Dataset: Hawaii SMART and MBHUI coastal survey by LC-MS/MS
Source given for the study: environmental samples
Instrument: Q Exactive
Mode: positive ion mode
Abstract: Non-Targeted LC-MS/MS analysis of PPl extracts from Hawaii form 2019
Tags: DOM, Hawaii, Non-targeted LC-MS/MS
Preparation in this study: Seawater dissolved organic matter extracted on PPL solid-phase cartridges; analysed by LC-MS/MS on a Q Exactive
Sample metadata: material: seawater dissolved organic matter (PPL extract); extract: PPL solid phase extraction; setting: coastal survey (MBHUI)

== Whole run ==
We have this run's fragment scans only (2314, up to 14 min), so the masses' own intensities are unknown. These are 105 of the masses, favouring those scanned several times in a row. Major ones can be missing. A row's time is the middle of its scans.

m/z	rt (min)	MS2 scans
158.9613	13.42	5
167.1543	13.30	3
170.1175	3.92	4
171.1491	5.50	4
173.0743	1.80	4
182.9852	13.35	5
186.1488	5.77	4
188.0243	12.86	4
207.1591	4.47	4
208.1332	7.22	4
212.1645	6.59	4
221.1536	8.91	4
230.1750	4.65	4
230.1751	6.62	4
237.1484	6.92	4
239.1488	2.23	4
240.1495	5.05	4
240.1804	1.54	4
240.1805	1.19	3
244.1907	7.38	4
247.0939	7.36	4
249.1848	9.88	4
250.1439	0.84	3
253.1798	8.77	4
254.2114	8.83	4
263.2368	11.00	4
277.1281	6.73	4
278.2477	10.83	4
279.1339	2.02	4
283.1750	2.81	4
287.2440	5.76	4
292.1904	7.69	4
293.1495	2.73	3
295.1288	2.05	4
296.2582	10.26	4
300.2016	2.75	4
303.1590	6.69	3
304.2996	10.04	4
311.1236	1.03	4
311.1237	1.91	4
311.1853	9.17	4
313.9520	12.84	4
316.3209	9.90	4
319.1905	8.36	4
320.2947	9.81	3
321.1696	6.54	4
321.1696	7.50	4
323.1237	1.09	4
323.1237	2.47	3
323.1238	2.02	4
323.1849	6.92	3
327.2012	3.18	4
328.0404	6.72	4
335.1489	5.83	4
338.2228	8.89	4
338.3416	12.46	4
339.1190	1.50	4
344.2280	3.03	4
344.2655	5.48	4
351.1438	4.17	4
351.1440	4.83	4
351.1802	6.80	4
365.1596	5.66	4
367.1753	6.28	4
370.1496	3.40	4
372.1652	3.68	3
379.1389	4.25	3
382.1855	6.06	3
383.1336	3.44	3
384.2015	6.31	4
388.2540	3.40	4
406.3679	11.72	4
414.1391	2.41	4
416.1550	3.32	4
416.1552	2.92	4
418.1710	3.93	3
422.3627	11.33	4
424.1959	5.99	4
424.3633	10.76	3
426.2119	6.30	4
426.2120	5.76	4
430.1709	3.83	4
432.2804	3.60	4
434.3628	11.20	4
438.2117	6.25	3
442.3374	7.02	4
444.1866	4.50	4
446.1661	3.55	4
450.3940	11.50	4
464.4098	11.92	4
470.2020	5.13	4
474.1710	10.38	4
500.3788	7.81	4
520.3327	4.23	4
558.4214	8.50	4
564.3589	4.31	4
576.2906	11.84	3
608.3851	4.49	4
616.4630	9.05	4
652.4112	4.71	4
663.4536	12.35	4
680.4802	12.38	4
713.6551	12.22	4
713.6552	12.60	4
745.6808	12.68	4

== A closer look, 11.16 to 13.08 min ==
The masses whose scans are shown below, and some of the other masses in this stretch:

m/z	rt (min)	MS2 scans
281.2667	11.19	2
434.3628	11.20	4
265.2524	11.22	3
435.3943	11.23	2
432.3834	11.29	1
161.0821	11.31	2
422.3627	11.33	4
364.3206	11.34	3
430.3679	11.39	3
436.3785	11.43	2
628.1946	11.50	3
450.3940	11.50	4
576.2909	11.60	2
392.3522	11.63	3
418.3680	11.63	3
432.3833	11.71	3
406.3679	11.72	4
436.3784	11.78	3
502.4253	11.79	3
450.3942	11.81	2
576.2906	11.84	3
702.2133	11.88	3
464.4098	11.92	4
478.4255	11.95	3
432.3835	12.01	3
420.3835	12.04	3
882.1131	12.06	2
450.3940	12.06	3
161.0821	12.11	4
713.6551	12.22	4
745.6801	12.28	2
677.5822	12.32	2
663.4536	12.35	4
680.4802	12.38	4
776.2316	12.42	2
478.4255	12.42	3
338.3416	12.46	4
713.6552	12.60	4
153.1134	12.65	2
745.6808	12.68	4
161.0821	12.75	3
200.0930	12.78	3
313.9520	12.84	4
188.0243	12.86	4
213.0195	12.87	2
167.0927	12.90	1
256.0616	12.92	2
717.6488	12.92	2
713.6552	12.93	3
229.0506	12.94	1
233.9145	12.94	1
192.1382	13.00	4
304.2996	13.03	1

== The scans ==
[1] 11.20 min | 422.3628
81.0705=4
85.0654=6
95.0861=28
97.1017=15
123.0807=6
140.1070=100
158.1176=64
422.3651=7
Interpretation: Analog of FA 18:1 amide of gamma-aminobutyric acid; mass difference +54.0470, +C4H6. Ion C26H48NO3+, neutral C26H47NO3. The formula is firmer than the structure.
Peak formulas, by exact mass: 81.0705 C6H9+ | 95.0861 C7H11+ | 97.1017 C7H13+ | 123.0807 C8H11O+ | 140.1070 C8H14NO+ | 158.1176 C8H16NO2+ | 422.3651 precursor

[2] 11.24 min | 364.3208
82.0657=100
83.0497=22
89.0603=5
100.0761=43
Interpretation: Ion formula C23H42NO2+; adduct and structure open.
Peak formulas, by exact mass: 82.0657 C5H8N+ | 83.0497 C5H7O+ | 100.0761 C5H10NO+

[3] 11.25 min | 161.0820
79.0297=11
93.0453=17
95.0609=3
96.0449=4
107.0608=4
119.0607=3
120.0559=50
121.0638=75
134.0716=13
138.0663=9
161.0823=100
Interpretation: Ion formula C8H9N4+; adduct and structure open.
Peak formulas, by exact mass: 79.0297 C4H3N2+ (loss of C4H6N2) | 93.0453 C5H5N2+ (loss of C3H4N2) | 95.0609 C5H7N2+ (loss of C3H2N2) | 107.0608 C6H7N2+ (loss of C2H2N2) | 119.0607 C7H7N2+ (loss of CH2N2) | 120.0559 C6H6N3+ (loss of C2H3N) | 121.0638 C6H7N3+• | 134.0716 C7H8N3+ (loss of HCN) | 161.0823 precursor

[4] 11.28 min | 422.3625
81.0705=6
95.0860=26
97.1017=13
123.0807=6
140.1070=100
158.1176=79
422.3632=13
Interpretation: Level 3: related to FA 18:1 amide of gamma-aminobutyric acid, with +C4H6 (+54.0470 Da). Likely C26H47NO3, observed as [M+H]+. The scaffold is a hypothesis.
Peak formulas, by exact mass: 81.0705 C6H9+ | 95.0860 C7H11+ | 97.1017 C7H13+ | 123.0807 C8H11O+ | 140.1070 C8H14NO+ | 158.1176 C8H16NO2+ | 422.3632 precursor

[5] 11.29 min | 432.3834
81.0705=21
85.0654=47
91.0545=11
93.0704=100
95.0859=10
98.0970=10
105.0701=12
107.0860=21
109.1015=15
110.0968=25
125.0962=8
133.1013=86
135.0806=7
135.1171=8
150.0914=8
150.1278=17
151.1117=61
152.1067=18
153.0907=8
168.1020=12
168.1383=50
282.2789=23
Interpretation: Likely formula C28H49NO2 ([M+H]+, ion C28H50NO2+).
Peak formulas, by exact mass: 81.0705 C6H9+ | 85.0654 C5H9O+ | 91.0545 C7H7+ | 93.0704 C7H9+ | 95.0859 C7H11+ | 98.0970 C6H12N+ | 105.0701 C8H9+ | 107.0860 C8H11+ | 109.1015 C8H13+ | 110.0968 C7H12N+ | 125.0962 C8H13O+ | 133.1013 C10H13+ | 135.0806 C9H11O+ | 135.1171 C10H15+ | 150.0914 C9H12NO+ | 150.1278 C10H16N+ | 151.1117 C10H15O+ | 152.1067 C9H14NO+ | 153.0907 C9H13O2+ | 168.1020 C9H14NO2+ | 168.1383 C10H18NO+

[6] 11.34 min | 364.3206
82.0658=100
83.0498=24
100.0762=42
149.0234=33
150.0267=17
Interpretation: Ion formula C23H42NO2+; adduct and structure open.
Peak formulas, by exact mass: 82.0658 C5H8N+ | 83.0498 C5H7O+ | 100.0762 C5H10NO+

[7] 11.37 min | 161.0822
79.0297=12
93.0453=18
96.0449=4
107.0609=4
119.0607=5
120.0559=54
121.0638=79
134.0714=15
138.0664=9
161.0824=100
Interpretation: Ion formula C8H9N4+; adduct and structure open.
Peak formulas, by exact mass: 79.0297 C4H3N2+ (loss of C4H6N2) | 93.0453 C5H5N2+ (loss of C3H4N2) | 107.0609 C6H7N2+ (loss of C2H2N2) | 119.0607 C7H7N2+ (loss of CH2N2) | 120.0559 C6H6N3+ (loss of C2H3N) | 121.0638 C6H7N3+• | 134.0714 C7H8N3+ (loss of HCN) | 161.0824 precursor

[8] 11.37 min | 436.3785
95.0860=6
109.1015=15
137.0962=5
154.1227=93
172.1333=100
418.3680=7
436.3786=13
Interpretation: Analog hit: FA 18:1 amide of gamma-aminobutyric acid | [M+H]+ | delta +68.0626 | +C5H8. That gives C27H49NO3 ([M+H]+). The formula is firmer than the structure.
Peak formulas, by exact mass: 95.0860 C7H11+ | 109.1015 C8H13+ | 154.1227 C9H16NO+ | 172.1333 C9H18NO2+ | 436.3786 precursor

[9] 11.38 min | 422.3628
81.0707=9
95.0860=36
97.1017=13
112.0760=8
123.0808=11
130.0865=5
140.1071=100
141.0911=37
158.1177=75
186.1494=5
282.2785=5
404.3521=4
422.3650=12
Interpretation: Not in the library, but it fragments like FA 18:1 amide of gamma-aminobutyric acid offset by +54.0470 = +C4H6. Ion C26H48NO3+, neutral C26H47NO3. The scaffold is a hypothesis.
Peak formulas, by exact mass: 81.0707 C6H9+ | 95.0860 C7H11+ | 97.1017 C7H13+ | 140.1071 C8H14NO+ | 141.0911 C8H13O2+ | 158.1177 C8H16NO2+ | 422.3650 precursor

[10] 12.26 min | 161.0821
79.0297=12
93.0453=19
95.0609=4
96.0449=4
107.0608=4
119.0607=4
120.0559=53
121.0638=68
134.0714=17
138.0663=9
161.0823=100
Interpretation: Ion formula C8H9N4+; adduct and structure open.
Peak formulas, by exact mass: 79.0297 C4H3N2+ (loss of C4H6N2) | 93.0453 C5H5N2+ (loss of C3H4N2) | 95.0609 C5H7N2+ (loss of C3H2N2) | 107.0608 C6H7N2+ (loss of C2H2N2) | 119.0607 C7H7N2+ (loss of CH2N2) | 120.0559 C6H6N3+ (loss of C2H3N) | 121.0638 C6H7N3+• | 134.0714 C7H8N3+ (loss of HCN) | 161.0823 precursor

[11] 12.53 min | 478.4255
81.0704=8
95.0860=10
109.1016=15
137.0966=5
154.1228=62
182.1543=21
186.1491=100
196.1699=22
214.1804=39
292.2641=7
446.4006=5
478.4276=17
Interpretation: Likely formula C30H55NO3 ([M+H]+, ion C30H56NO3+).
Peak formulas, by exact mass: 81.0704 C6H9+ | 95.0860 C7H11+ | 109.1016 C8H13+ | 137.0966 C9H13O+ | 154.1228 C9H16NO+ | 182.1543 C11H20NO+ | 186.1491 C10H20NO2+ | 196.1699 C12H22NO+ | 214.1804 C12H24NO2+ | 292.2641 C19H34NO+ | 446.4006 C29H52NO2+ (loss of CH4O) | 478.4276 precursor

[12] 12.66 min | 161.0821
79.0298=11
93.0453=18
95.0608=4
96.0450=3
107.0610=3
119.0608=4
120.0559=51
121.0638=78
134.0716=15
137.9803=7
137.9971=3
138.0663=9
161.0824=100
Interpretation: Ion formula C8H9N4+; adduct and structure open.
Peak formulas, by exact mass: 79.0298 C4H3N2+ (loss of C4H6N2) | 93.0453 C5H5N2+ (loss of C3H4N2) | 95.0608 C5H7N2+ (loss of C3H2N2) | 107.0610 C6H7N2+ (loss of C2H2N2) | 119.0608 C7H7N2+ (loss of CH2N2) | 120.0559 C6H6N3+ (loss of C2H3N) | 121.0638 C6H7N3+• | 134.0716 C7H8N3+ (loss of HCN) | 161.0824 precursor

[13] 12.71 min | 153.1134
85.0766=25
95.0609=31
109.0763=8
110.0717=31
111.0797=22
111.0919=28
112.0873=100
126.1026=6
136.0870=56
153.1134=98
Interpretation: Ion formula C7H13N4+; adduct and structure open.
Peak formulas, by exact mass: 85.0766 C4H9N2+ (loss of C3H4N2) | 95.0609 C5H7N2+ (loss of C2H6N2) | 109.0763 C6H9N2+ (loss of CH4N2) | 110.0717 C5H8N3+ (loss of C2H5N) | 111.0919 C6H11N2+ (loss of CH2N2) | 112.0873 C5H10N3+ (loss of C2H3N) | 126.1026 C6H12N3+ (loss of HCN) | 136.0870 C7H10N3+ (loss of NH3) | 153.1134 precursor

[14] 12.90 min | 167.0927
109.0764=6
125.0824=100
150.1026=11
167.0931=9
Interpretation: Likely formula C7H10N4O ([M+H]+, ion C7H11N4O+). Class: Organonitrogen compounds.
Peak formulas, by exact mass: 109.0764 C6H9N2+ (loss of CH2N2O) | 125.0824 C5H9N4+ (loss of C2H2O) | 167.0931 precursor
Possible structures for C7H10N4O [M+H]+ (probability): CC(=O)Nc1nc(C)nc(C)n1 (in silico) 6% | CC(=O)Nc1nnc(C)c(C)n1 (in silico) 5% | N-[6-(methylamino)pyrimidin-4-yl]acetamide, CNc1cc(NC(C)=O)ncn1 4% | none of these 85%

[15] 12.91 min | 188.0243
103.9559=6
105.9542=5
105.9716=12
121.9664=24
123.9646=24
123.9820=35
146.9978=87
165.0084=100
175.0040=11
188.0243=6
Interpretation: Probably not a sample metabolite as such: iron adduct ion, FeC5H12N2O2+.

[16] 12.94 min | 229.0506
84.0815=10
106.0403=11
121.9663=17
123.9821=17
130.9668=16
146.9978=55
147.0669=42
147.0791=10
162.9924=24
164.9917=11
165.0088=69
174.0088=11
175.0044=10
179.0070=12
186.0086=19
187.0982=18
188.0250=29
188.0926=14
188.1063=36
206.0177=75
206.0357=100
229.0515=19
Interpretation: Low-mass fragments fit 147.0669 C7H7N4+, 106.0403 C5H4N3+, 84.0815 C5H10N+. Formula: undetermined. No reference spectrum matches.

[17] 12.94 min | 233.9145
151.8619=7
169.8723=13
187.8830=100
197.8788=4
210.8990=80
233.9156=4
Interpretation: Reads as inorganic or metal-containing ion.

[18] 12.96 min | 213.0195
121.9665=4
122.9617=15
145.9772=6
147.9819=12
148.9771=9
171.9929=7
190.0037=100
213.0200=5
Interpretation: Probably not a sample metabolite as such: iron adduct ion, FeC6H11N3O2+.

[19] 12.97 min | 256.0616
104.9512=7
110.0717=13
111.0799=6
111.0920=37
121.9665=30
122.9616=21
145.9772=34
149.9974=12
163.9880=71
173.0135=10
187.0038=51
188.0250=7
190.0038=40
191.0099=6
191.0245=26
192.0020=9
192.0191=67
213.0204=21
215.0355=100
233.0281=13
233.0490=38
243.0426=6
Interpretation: Probably not a sample metabolite as such: iron adduct ion, FeC8H16N4O2+.

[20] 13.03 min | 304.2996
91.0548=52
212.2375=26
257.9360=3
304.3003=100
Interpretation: Ion formula C21H38N+; adduct and structure open. Class: Benzene and substituted derivatives.
Peak formulas, by exact mass: 91.0548 C7H7+ | 212.2375 C14H30N+ (loss of C7H8) | 304.3003 precursor

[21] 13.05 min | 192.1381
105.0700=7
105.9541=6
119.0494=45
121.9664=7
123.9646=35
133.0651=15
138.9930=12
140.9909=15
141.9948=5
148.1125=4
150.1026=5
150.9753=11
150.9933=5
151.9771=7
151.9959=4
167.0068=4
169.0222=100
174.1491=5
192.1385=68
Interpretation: Best ion formula, uncertain: C12H18NO+.

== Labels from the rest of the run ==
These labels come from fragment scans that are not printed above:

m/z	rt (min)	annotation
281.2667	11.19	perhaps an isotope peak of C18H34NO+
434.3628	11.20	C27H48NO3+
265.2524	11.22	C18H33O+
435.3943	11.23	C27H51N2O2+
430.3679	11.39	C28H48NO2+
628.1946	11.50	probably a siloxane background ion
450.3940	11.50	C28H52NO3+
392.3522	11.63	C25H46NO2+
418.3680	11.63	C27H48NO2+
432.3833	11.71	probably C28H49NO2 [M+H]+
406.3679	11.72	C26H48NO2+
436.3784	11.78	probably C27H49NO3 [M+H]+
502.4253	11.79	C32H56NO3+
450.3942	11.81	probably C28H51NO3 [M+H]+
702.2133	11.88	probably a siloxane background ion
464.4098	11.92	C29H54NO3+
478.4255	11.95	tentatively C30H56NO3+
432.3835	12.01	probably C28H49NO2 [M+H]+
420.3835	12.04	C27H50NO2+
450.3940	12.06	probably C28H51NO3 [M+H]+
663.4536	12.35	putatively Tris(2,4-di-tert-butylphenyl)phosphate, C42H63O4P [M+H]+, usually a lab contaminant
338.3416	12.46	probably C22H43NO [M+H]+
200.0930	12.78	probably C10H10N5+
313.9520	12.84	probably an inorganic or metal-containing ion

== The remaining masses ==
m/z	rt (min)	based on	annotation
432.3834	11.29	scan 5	probably C28H49NO2 [M+H]+
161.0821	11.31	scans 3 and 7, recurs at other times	C8H9N4+ (perhaps background, or a peak's tail)
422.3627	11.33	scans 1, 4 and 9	probably C26H47NO3 [M+H]+
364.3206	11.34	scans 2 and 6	C23H42NO2+
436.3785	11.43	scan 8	probably C27H49NO3 [M+H]+
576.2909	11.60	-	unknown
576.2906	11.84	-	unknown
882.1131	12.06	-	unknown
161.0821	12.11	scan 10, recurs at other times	C8H9N4+ (perhaps background, or a peak's tail)
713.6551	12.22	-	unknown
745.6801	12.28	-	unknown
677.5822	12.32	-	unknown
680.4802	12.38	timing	probably [M+NH4]+ of the molecule that gives 663.4536 (putatively Tris(2,4-di-tert-butylphenyl)phosphate), usually a lab contaminant
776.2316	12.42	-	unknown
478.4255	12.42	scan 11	probably C30H55NO3 [M+H]+
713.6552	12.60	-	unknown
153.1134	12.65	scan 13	C7H13N4+
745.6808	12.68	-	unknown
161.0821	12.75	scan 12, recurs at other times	C8H9N4+ (perhaps background, or a peak's tail)
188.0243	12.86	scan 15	probably an iron adduct ion
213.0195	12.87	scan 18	probably an iron adduct ion
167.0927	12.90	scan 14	probably C7H10N4O [M+H]+
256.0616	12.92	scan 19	probably an iron adduct ion
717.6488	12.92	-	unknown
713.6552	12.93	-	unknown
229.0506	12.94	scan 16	unknown
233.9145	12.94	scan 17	probably an inorganic or metal-containing ion
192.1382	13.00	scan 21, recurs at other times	tentatively C12H18NO+ (perhaps background, or a peak's tail)
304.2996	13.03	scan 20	C21H38N+

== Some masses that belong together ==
- At 12.35 min, 2 masses probably come from one molecule, putatively Tris(2,4-di-tert-butylphenyl)phosphate (C42H63O4P), usually a lab contaminant: 663.4536 [M+H]+ and 680.4802 [M+NH4]+.